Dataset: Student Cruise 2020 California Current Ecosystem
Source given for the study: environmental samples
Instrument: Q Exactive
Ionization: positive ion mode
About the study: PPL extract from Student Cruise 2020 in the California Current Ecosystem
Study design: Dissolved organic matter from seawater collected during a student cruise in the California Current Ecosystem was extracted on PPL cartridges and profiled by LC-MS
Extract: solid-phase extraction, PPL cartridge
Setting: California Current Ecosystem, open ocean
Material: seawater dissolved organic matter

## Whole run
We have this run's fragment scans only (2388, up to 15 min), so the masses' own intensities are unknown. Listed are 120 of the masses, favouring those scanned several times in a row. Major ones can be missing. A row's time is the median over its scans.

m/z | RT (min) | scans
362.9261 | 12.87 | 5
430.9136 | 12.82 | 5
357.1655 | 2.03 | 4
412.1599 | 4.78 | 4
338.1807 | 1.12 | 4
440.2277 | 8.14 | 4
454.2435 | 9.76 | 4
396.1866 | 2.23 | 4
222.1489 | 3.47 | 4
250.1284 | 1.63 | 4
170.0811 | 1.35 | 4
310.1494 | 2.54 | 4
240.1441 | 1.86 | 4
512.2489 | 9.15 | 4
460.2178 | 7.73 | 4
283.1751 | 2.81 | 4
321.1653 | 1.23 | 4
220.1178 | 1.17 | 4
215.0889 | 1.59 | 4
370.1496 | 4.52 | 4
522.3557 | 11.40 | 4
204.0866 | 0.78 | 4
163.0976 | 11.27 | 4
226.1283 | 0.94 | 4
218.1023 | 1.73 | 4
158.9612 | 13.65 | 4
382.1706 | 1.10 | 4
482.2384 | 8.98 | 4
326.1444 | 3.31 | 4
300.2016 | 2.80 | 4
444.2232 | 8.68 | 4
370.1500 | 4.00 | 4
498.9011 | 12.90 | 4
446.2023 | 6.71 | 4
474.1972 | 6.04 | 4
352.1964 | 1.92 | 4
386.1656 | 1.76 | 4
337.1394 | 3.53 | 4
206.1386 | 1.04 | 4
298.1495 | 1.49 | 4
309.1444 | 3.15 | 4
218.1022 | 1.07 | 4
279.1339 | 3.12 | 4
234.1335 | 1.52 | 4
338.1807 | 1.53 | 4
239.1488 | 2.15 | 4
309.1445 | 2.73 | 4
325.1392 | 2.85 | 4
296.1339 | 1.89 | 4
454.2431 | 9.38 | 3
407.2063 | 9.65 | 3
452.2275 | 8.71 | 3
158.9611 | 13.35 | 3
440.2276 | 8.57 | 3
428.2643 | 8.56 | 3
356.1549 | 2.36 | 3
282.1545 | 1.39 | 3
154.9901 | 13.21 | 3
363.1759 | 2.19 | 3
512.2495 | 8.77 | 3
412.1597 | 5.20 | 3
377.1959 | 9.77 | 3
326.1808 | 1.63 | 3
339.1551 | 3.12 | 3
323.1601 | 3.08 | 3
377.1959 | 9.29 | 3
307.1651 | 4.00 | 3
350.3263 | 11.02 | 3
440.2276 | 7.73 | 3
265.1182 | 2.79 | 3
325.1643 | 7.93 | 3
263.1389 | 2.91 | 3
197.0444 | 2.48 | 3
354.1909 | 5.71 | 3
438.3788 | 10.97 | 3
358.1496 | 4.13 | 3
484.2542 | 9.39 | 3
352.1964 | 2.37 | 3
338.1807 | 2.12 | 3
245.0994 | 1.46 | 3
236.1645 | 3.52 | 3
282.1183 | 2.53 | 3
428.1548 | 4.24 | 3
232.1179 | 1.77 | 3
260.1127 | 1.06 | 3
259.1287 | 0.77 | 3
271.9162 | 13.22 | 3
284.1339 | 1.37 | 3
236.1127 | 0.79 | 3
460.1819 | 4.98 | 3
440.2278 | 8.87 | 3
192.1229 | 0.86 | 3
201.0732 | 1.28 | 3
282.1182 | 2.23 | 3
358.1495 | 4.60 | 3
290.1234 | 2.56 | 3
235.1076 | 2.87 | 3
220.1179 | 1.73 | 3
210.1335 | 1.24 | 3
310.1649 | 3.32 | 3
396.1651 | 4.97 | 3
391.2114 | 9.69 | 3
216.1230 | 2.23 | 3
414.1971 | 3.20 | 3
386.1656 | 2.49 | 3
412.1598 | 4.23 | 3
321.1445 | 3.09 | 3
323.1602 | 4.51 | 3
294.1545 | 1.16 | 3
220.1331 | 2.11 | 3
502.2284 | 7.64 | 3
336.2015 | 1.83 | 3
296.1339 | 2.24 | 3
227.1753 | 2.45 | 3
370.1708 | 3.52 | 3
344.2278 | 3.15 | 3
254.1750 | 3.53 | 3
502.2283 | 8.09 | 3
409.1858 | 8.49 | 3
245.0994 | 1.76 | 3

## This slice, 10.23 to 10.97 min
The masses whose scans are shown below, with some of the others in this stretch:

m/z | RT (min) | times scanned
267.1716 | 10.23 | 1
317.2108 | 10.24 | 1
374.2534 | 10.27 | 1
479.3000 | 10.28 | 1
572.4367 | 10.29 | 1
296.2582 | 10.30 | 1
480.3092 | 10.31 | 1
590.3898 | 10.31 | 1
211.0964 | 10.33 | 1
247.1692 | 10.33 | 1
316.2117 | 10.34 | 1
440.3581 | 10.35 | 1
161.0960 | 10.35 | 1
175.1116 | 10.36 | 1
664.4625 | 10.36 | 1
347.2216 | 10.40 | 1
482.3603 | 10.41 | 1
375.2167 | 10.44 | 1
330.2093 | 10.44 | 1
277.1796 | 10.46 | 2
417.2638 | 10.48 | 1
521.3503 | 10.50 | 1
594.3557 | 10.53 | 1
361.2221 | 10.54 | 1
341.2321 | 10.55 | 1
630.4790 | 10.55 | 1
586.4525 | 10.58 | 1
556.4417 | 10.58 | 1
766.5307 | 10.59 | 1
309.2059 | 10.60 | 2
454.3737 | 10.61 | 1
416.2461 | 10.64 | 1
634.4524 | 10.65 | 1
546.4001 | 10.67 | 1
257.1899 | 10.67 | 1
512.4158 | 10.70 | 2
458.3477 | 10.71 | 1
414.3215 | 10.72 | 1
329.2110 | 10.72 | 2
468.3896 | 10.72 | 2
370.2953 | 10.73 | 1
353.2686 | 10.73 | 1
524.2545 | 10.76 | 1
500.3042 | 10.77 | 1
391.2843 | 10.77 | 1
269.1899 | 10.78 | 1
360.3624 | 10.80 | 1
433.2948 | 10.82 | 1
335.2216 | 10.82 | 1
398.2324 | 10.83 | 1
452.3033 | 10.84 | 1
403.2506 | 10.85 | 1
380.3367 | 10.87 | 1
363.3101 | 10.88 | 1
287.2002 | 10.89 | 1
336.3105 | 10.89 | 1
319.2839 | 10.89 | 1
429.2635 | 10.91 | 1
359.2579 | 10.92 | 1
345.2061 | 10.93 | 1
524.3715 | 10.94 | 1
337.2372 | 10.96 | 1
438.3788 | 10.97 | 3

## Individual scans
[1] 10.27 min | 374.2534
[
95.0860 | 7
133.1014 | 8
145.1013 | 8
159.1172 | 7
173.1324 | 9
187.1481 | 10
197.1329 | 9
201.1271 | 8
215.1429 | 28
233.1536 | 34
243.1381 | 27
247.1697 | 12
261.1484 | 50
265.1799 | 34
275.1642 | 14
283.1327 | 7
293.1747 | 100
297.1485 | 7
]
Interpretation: Ion C19H36NO6+, likely [M+NH4]+ of C19H32O6; structure open.
Peak formulas, by exact mass: 293.1747 C17H25O4+; 275.1642 C17H23O3+; 265.1799 C16H25O3+; 261.1484 C16H21O3+; 247.1697 C16H23O2+; 243.1381 C16H19O2+; 201.1271 C14H17O+; 197.1329 C15H17+; 187.1481 C14H19+; 173.1324 C13H17+; 159.1172 C12H15+; 145.1013 C11H13+; 133.1014 C10H13+; 95.0860 C7H11+

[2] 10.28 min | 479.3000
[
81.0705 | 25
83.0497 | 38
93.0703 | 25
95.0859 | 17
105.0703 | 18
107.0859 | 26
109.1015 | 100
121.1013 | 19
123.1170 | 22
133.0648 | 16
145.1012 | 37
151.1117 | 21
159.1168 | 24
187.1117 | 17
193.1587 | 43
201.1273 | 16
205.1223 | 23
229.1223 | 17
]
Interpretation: The ion is C27H43O7+.
Peak formulas, by exact mass: 229.1223 C15H17O2+; 205.1223 C13H17O2+; 201.1273 C14H17O+; 193.1587 C13H21O+; 187.1117 C13H15O+; 159.1168 C12H15+; 151.1117 C10H15O+; 145.1012 C11H13+; 133.0648 C9H9O+; 123.1170 C9H15+; 121.1013 C9H13+; 109.1015 C8H13+; 107.0859 C8H11+; 105.0703 C8H9+; 95.0859 C7H11+; 93.0703 C7H9+; 83.0497 C5H7O+; 81.0705 C6H9+

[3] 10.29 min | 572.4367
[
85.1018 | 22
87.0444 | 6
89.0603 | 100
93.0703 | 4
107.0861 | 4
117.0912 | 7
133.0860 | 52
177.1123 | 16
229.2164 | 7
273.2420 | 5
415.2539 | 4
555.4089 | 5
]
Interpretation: Ion C28H62NO10+, likely [M+NH4]+ of C28H58O10; structure open.
Peak formulas, by exact mass: 415.2539 C18H39O10+; 229.2164 C14H29O2+; 177.1123 C8H17O4+; 133.0860 C6H13O3+; 117.0912 C6H13O2+; 107.0861 C8H11+; 93.0703 C7H9+; 89.0603 C4H9O2+; 87.0444 C4H7O2+; 85.1018 C6H13+
Candidates for C28H58O10 [M+NH4]+, with the chance of each: CCCCCCCCCCOCCOCCOCCOCCOCCOCCOCCOCCOCCO, p=46%; CC(C)CCCCCCCOCCOCCOCCOCCOCCOCCOCCOCCOCCO, p=5%; something else, p=49%

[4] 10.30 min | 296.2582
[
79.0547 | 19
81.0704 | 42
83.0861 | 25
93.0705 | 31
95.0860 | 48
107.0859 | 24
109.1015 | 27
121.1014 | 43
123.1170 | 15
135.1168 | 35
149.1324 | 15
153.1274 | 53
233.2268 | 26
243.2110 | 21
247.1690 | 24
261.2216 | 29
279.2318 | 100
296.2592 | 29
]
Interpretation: The ion is C18H34NO2+.
Peak formulas, by exact mass: 296.2592 C18H34NO2+ precursor; 279.2318 C18H31O2+; 261.2216 C18H29O+; 243.2110 C18H27+; 233.2268 C17H29+; 153.1274 C10H17O+; 149.1324 C11H17+; 135.1168 C10H15+; 123.1170 C9H15+; 121.1014 C9H13+; 109.1015 C8H13+; 107.0859 C8H11+; 95.0860 C7H11+; 93.0705 C7H9+; 83.0861 C6H11+; 81.0704 C6H9+; 79.0547 C6H7+

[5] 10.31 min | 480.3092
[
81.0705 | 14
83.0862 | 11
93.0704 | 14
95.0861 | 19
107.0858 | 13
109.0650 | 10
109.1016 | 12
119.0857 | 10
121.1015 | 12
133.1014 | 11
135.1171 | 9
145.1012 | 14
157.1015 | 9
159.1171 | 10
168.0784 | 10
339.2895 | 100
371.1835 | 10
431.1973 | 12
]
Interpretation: Lipid: LPE 18:1 (C23H46NO7P, [M+H]+).
Peak formulas, by exact mass: 339.2895 C21H39O3+; 168.0784 C5H15NO3P+; 159.1171 C12H15+; 157.1015 C12H13+; 145.1012 C11H13+; 135.1171 C10H15+; 133.1014 C10H13+; 121.1015 C9H13+; 119.0857 C9H11+; 109.1016 C8H13+; 109.0650 C7H9O+; 107.0858 C8H11+; 95.0861 C7H11+; 93.0704 C7H9+; 83.0862 C6H11+; 81.0705 C6H9+

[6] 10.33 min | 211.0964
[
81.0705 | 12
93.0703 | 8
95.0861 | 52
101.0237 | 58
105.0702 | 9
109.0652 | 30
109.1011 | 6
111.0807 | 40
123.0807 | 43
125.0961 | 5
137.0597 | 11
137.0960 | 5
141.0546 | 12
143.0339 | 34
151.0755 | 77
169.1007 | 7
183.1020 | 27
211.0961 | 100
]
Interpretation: The ion is C11H15O4+.
Peak formulas, by exact mass: 211.0961 C11H15O4+ precursor; 183.1020 C10H15O3+; 151.0755 C9H11O2+; 143.0339 C6H7O4+; 141.0546 C7H9O3+; 137.0960 C9H13O+; 137.0597 C8H9O2+; 125.0961 C8H13O+; 123.0807 C8H11O+; 111.0807 C7H11O+; 109.1011 C8H13+; 109.0652 C7H9O+; 105.0702 C8H9+; 101.0237 C4H5O3+; 95.0861 C7H11+; 93.0703 C7H9+; 81.0705 C6H9+

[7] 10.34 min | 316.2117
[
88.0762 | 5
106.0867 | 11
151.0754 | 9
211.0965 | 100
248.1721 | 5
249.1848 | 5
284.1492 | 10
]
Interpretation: Ion C16H30NO5+, likely [M+NH4]+ of C16H26O5; structure open. Some main peaks are unassigned, so the spectrum may be mixed.

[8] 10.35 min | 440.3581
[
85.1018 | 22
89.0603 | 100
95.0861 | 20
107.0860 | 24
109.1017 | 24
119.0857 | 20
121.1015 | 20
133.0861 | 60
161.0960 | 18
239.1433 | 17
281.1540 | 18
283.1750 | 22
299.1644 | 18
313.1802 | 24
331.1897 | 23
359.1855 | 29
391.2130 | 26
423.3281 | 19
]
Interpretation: Tentative composition C22H50NO7+.
Peak formulas, by exact mass: 283.1750 C12H27O7+; 161.0960 C11H13O+; 133.0861 C6H13O3+; 121.1015 C9H13+; 119.0857 C9H11+; 109.1017 C8H13+; 107.0860 C8H11+; 95.0861 C7H11+; 89.0603 C4H9O2+; 85.1018 C6H13+
Candidates for C22H46O7 [M+NH4]+, with the chance of each: CCCCCCCCCCOCCOCCOCCOCCOCCOCCO, p=29%; something else, p=71%

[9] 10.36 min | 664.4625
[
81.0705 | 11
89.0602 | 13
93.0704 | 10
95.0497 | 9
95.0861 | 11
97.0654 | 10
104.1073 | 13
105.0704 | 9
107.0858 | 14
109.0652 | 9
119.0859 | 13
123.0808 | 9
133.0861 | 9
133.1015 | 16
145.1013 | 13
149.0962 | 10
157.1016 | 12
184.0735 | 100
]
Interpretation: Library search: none. Formula: undetermined. By mass alone: 157.1016 C12H13+, 149.0962 C10H13O+, 145.1013 C11H13+, 133.1015 C10H13+, 133.0861 C6H13O3+, 123.0808 C8H11O+, 119.0859 C9H11+, 109.0652 C7H9O+, 107.0858 C8H11+, 105.0704 C8H9+, 104.1073 C5H14NO+, 97.0654 C6H9O+, 95.0861 C7H11+, 95.0497 C6H7O+, 93.0704 C7H9+, 89.0602 C4H9O2+, 81.0705 C6H9+.

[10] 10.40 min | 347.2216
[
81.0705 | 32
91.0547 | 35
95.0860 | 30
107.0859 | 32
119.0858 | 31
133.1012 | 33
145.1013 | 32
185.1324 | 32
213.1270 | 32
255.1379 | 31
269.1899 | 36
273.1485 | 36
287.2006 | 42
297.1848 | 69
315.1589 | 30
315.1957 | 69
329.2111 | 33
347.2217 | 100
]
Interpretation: The ion is C21H31O4+.
Peak formulas, by exact mass: 347.2217 C21H31O4+ precursor; 329.2111 C21H29O3+; 315.1957 C20H27O3+; 297.1848 C20H25O2+; 287.2006 C19H27O2+; 273.1485 C17H21O3+; 269.1899 C19H25O+; 213.1270 C15H17O+; 185.1324 C14H17+; 145.1013 C11H13+; 133.1012 C10H13+; 119.0858 C9H11+; 107.0859 C8H11+; 95.0860 C7H11+; 91.0547 C7H7+; 81.0705 C6H9+

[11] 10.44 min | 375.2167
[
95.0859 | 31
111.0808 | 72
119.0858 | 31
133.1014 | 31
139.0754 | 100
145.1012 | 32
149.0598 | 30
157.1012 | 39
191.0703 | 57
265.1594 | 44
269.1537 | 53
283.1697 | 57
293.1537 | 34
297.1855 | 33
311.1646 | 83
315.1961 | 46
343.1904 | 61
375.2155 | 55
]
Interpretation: The ion is C22H31O5+.
Peak formulas, by exact mass: 375.2155 C22H31O5+ precursor; 343.1904 C21H27O4+; 315.1961 C20H27O3+; 311.1646 C20H23O3+; 297.1855 C20H25O2+; 293.1537 C20H21O2+; 283.1697 C19H23O2+; 269.1537 C18H21O2+; 265.1594 C19H21O+; 191.0703 C11H11O3+; 157.1012 C12H13+; 149.0598 C9H9O2+; 145.1012 C11H13+; 139.0754 C8H11O2+; 133.1014 C10H13+; 119.0858 C9H11+; 111.0808 C7H11O+; 95.0859 C7H11+

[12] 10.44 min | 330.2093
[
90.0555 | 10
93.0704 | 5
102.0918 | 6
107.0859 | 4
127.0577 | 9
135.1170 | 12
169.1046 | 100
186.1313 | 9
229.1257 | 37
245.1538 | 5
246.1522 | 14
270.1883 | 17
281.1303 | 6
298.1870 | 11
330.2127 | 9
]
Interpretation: Ion C17H32NO3S+, likely [M+H]+ of C17H31NO3S; structure open.
Peak formulas, by exact mass: 330.2127 C17H32NO3S+ precursor; 246.1522 C12H24NO2S+; 229.1257 C12H21O2S+; 186.1313 C10H20NS+; 169.1046 C10H17S+; 135.1170 C10H15+; 127.0577 C7H11S+; 107.0859 C8H11+; 102.0918 C5H12NO+; 93.0704 C7H9+; 90.0555 C3H8NO2+

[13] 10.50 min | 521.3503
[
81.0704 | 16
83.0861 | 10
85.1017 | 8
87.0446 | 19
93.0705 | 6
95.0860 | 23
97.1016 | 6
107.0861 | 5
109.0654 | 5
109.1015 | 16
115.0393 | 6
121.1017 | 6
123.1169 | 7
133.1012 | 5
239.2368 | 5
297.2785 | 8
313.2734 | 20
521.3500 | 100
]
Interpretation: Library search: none. Formula: undetermined. By mass alone: 133.1012 C10H13+, 123.1169 C9H15+, 121.1017 C9H13+, 115.0393 C5H7O3+, 109.1015 C8H13+, 109.0654 C7H9O+, 107.0861 C8H11+, 97.1016 C7H13+, 95.0860 C7H11+, 93.0705 C7H9+, 87.0446 C4H7O2+, 85.1017 C6H13+, 83.0861 C6H11+, 81.0704 C6H9+.

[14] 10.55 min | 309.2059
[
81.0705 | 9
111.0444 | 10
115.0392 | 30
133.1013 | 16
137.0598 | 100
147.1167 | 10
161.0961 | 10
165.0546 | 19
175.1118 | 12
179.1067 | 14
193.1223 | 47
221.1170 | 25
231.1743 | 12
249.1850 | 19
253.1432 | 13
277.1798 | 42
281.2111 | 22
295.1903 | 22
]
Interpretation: The ion is C18H29O4+.
Peak formulas, by exact mass: 295.1903 C17H27O4+; 281.2111 C17H29O3+; 277.1798 C17H25O3+; 249.1850 C16H25O2+; 231.1743 C16H23O+; 221.1170 C13H17O3+; 193.1223 C12H17O2+; 179.1067 C11H15O2+; 175.1118 C12H15O+; 165.0546 C9H9O3+; 161.0961 C11H13O+; 147.1167 C11H15+; 137.0598 C8H9O2+; 133.1013 C10H13+; 115.0392 C5H7O3+; 111.0444 C6H7O2+; 81.0705 C6H9+

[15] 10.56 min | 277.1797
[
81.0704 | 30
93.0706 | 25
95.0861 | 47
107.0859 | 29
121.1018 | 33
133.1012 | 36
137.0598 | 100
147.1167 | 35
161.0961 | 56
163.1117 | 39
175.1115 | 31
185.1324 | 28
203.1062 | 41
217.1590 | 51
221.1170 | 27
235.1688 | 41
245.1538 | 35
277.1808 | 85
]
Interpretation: The ion is C17H25O3+.
Peak formulas, by exact mass: 277.1808 C17H25O3+ precursor; 245.1538 C16H21O2+; 221.1170 C13H17O3+; 217.1590 C15H21O+; 185.1324 C14H17+; 175.1115 C12H15O+; 163.1117 C11H15O+; 161.0961 C11H13O+; 147.1167 C11H15+; 137.0598 C8H9O2+; 133.1012 C10H13+; 121.1018 C9H13+; 107.0859 C8H11+; 95.0861 C7H11+; 93.0706 C7H9+; 81.0704 C6H9+
Candidates for C17H24O3 [M+H]+, with the chance of each: shogaol, CCCCCC=CC(=O)CCc1ccc(O)c(OC)c1, p=10%; something else, p=90%

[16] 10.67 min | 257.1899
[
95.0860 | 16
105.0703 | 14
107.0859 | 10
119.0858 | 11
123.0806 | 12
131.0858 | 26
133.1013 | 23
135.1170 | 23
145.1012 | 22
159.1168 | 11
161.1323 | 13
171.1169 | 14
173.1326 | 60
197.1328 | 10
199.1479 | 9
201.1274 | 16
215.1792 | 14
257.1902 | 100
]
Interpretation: The ion is C18H25O+.
Peak formulas, by exact mass: 257.1902 C18H25O+ precursor; 215.1792 C16H23+; 201.1274 C14H17O+; 199.1479 C15H19+; 197.1328 C15H17+; 173.1326 C13H17+; 171.1169 C13H15+; 161.1323 C12H17+; 159.1168 C12H15+; 145.1012 C11H13+; 135.1170 C10H15+; 133.1013 C10H13+; 131.0858 C10H11+; 123.0806 C8H11O+; 119.0858 C9H11+; 107.0859 C8H11+; 105.0703 C8H9+; 95.0860 C7H11+

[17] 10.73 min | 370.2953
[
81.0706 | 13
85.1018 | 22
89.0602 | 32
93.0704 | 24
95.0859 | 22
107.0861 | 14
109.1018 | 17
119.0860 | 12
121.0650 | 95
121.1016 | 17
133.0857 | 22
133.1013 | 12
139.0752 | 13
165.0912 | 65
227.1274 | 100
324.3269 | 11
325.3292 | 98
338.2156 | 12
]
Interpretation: Ion C21H40NO4+, likely [M+NH4]+ of C21H36O4; structure open.
Peak formulas, by exact mass: 165.0912 C10H13O2+; 139.0752 C8H11O2+; 133.1013 C10H13+; 121.1016 C9H13+; 121.0650 C8H9O+; 119.0860 C9H11+; 109.1018 C8H13+; 107.0861 C8H11+; 95.0859 C7H11+; 93.0704 C7H9+; 85.1018 C6H13+; 81.0706 C6H9+

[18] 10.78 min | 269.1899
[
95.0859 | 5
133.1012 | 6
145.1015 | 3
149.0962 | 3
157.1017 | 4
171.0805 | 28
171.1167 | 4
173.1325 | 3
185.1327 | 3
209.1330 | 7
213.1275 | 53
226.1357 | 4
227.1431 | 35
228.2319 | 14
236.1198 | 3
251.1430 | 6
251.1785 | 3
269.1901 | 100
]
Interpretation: The ion is C19H25O+.
Peak formulas, by exact mass: 269.1901 C19H25O+ precursor; 227.1431 C16H19O+; 213.1275 C15H17O+; 209.1330 C16H17+; 185.1327 C14H17+; 173.1325 C13H17+; 171.1167 C13H15+; 171.0805 C12H11O+; 157.1017 C12H13+; 149.0962 C10H13O+; 145.1015 C11H13+; 133.1012 C10H13+; 95.0859 C7H11+

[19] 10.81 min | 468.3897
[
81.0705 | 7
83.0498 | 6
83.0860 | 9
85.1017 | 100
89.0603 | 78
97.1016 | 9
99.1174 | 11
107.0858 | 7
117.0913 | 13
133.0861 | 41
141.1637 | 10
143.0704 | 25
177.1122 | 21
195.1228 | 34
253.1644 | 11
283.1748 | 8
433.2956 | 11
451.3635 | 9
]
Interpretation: Ion C24H54NO7+, likely [M+NH4]+ of C24H50O7; structure open.
Peak formulas, by exact mass: 451.3635 C24H51O7+; 253.1644 C11H25O6+; 195.1228 C8H19O5+; 143.0704 C7H11O3+; 141.1637 C10H21+; 117.0913 C6H13O2+; 107.0858 C8H11+; 99.1174 C7H15+; 97.1016 C7H13+; 85.1017 C6H13+; 83.0860 C6H11+; 83.0498 C5H7O+; 81.0705 C6H9+
Candidates for C24H50O7 [M+NH4]+, with the chance of each: CCCCCCCCCCOCC(C)OCC(C)OCCOCCOCCOCCO (in silico), p=15%; something else, p=85%

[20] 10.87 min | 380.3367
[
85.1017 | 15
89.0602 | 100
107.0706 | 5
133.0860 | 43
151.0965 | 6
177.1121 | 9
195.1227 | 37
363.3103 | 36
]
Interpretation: Likely 3,6,9,12-Tetraoxatetracosan-1-ol, CCCCCCCCCCCCOCCOCCOCCOCCO or a close isomer (C20H42O5, [M+NH4]+). Likely class: Organooxygen compounds.
Peak formulas, by exact mass: 195.1227 C8H19O5+; 151.0965 C6H15O4+; 107.0706 C4H11O3+; 85.1017 C6H13+

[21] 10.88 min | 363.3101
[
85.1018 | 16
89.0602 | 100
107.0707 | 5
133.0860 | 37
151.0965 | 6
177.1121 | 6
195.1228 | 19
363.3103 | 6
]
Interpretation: Elutes with scan 20, and the two masses fit one molecule, C20H42O5, as [M+NH4]+ there and [M+H]+ here. So this ion is probably C20H43O5+.
Peak formulas, by exact mass: 363.3103 C20H43O5+ precursor; 195.1228 C8H19O5+; 151.0965 C6H15O4+; 107.0707 C4H11O3+; 85.1018 C6H13+

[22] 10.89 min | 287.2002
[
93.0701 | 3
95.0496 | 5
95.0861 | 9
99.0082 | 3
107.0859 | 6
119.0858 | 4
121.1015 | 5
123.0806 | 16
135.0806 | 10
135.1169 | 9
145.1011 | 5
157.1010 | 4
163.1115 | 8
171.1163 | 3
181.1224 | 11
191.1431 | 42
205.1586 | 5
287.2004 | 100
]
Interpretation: The ion is C19H27O2+.
Peak formulas, by exact mass: 287.2004 C19H27O2+ precursor; 205.1586 C14H21O+; 191.1431 C13H19O+; 181.1224 C11H17O2+; 171.1163 C13H15+; 163.1115 C11H15O+; 157.1010 C12H13+; 145.1011 C11H13+; 135.1169 C10H15+; 135.0806 C9H11O+; 123.0806 C8H11O+; 121.1015 C9H13+; 119.0858 C9H11+; 107.0859 C8H11+; 95.0861 C7H11+; 95.0496 C6H7O+; 93.0701 C7H9+

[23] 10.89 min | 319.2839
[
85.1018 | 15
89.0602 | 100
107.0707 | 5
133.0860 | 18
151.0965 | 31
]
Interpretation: [M+H]+, C18H38O4, CCCCCCCCCCCCOCCOCCOCCO, Triethylene Glycol Monododecyl Ether [level 2] Chain, branch and double-bond positions are not determined.
Peak formulas, by exact mass: 151.0965 C6H15O4+; 107.0707 C4H11O3+; 85.1018 C6H13+

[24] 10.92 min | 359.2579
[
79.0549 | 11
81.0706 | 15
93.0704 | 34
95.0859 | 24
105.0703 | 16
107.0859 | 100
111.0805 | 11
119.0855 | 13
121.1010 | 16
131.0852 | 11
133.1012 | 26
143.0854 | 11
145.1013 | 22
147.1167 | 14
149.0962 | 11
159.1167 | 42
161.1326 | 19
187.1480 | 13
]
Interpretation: Ion C23H35O3+, likely [M+H]+ of C23H34O3; structure open.
Peak formulas, by exact mass: 187.1480 C14H19+; 161.1326 C12H17+; 159.1167 C12H15+; 149.0962 C10H13O+; 147.1167 C11H15+; 145.1013 C11H13+; 143.0854 C11H11+; 133.1012 C10H13+; 131.0852 C10H11+; 121.1010 C9H13+; 119.0855 C9H11+; 111.0805 C7H11O+; 107.0859 C8H11+; 105.0703 C8H9+; 95.0859 C7H11+; 93.0704 C7H9+; 81.0706 C6H9+; 79.0549 C6H7+

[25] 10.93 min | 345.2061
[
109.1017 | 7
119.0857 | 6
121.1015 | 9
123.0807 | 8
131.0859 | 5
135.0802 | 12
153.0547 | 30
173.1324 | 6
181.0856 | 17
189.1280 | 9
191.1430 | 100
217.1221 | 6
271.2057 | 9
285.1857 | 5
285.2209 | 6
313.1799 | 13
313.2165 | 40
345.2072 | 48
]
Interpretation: The ion is C21H29O4+.
Peak formulas, by exact mass: 345.2072 C21H29O4+ precursor; 313.1799 C20H25O3+; 285.1857 C19H25O2+; 271.2057 C19H27O+; 217.1221 C14H17O2+; 191.1430 C13H19O+; 189.1280 C13H17O+; 181.0856 C10H13O3+; 173.1324 C13H17+; 153.0547 C8H9O3+; 135.0802 C9H11O+; 131.0859 C10H11+; 123.0807 C8H11O+; 121.1015 C9H13+; 119.0857 C9H11+; 109.1017 C8H13+

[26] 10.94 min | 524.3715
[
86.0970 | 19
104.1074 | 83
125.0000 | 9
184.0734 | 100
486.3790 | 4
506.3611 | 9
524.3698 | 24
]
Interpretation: Fragments are those of a lysophosphatidylcholine. Mass fits LPC 18:0, C26H54NO7P, as [M+H]+. Branching and the place of the chain on the backbone are not determined.
Peak formulas, by exact mass: 524.3698 C26H55NO7P+ precursor; 506.3611 C26H53NO6P+; 184.0734 C5H15NO4P+; 125.0000 C2H6O4P+; 104.1074 C5H14NO+; 86.0970 C5H12N+

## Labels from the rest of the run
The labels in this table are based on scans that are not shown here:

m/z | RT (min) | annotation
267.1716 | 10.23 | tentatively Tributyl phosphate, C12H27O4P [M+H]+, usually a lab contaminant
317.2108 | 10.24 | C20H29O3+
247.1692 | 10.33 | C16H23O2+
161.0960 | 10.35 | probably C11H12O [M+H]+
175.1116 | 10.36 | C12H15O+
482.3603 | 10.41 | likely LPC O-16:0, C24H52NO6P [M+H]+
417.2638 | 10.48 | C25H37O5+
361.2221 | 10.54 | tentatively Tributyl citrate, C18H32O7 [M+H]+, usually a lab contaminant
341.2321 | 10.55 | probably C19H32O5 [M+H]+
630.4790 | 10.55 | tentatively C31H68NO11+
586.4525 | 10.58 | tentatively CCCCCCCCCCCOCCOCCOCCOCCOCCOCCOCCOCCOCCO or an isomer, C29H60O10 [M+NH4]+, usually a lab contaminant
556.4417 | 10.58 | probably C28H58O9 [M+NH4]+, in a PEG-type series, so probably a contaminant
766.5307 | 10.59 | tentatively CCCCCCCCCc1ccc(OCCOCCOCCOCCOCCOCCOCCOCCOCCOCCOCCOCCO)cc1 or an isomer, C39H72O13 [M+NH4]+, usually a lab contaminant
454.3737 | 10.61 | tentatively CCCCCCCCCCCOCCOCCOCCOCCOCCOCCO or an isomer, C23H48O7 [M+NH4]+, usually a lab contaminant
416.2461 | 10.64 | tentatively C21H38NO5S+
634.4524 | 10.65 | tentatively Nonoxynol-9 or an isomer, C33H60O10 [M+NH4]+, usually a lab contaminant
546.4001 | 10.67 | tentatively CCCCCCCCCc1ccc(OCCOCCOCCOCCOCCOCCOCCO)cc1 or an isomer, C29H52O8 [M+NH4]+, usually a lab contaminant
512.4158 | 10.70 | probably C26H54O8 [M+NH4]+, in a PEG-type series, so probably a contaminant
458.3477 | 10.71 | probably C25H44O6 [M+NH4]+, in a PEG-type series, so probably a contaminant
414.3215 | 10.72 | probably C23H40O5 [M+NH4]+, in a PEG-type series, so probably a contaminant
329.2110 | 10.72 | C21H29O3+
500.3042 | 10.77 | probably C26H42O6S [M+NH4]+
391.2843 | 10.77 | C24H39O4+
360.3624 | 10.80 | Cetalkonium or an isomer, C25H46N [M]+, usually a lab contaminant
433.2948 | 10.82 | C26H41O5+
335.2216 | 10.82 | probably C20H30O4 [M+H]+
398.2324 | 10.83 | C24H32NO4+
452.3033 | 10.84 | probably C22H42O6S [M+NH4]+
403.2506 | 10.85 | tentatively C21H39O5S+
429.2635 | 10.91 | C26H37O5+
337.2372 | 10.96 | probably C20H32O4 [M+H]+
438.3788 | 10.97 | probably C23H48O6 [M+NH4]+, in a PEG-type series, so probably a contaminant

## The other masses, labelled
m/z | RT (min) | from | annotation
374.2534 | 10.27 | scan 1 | probably C19H32O6 [M+NH4]+
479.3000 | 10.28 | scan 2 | C27H43O7+
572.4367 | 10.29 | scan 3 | probably C28H58O10 [M+NH4]+
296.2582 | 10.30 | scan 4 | C18H34NO2+
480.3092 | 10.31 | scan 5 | LPE 18:1, C23H46NO7P [M+H]+
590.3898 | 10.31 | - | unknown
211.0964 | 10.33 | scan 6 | C11H15O4+
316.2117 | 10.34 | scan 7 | probably C16H26O5 [M+NH4]+ (the spectrum may be mixed)
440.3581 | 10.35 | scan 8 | tentatively C22H50NO7+
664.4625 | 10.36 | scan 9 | unknown
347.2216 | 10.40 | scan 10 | C21H31O4+
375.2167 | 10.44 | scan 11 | C22H31O5+
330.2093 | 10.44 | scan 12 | probably C17H31NO3S [M+H]+
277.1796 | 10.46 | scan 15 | C17H25O3+
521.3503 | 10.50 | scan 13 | unknown
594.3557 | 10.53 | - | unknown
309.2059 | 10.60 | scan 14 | C18H29O4+
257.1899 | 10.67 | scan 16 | C18H25O+
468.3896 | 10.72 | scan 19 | probably C24H50O7 [M+NH4]+, in a PEG-type series, so probably a contaminant
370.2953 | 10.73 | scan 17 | probably C21H36O4 [M+NH4]+, in a PEG-type series, so probably a contaminant
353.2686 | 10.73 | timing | probably [M+H]+ of the molecule that gives 370.2953 (C21H36O4), in a PEG-type series, so probably a contaminant
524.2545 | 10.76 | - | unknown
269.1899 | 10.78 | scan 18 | C19H25O+
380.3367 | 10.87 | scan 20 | likely 3,6,9,12-Tetraoxatetracosan-1-ol or an isomer, C20H42O5 [M+NH4]+, usually a lab contaminant
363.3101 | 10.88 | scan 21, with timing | probably [M+H]+ of the molecule that gives 380.3367 (likely 3,6,9,12-Tetraoxatetracosan-1-ol or an isomer), usually a lab contaminant
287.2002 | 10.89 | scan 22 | C19H27O2+
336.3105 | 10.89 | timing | probably [M+NH4]+ of the molecule that gives 319.2839 (putatively Triethylene Glycol Monododecyl Ether or an isomer), usually a lab contaminant
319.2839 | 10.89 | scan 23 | putatively Triethylene Glycol Monododecyl Ether or an isomer, C18H38O4 [M+H]+, usually a lab contaminant
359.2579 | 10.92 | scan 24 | probably C23H34O3 [M+H]+
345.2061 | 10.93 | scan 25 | C21H29O4+
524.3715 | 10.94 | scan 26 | LPC 18:0, C26H54NO7P [M+H]+

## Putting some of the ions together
- At 10.73 min, 2 masses probably come from one molecule, C21H36O4, in a PEG-type series, so probably a contaminant: 370.2953 [M+NH4]+ and 353.2686 [M+H]+.
- At 10.87 min, 2 masses probably come from one molecule, likely 3,6,9,12-Tetraoxatetracosan-1-ol or an isomer (C20H42O5), usually a lab contaminant: 380.3367 [M+NH4]+ and 363.3101 [M+H]+.
- At 10.89 min, 2 masses probably come from one molecule, putatively Triethylene Glycol Monododecyl Ether or an isomer (C18H38O4), usually a lab contaminant: 319.2839 [M+H]+ and 336.3105 [M+NH4]+.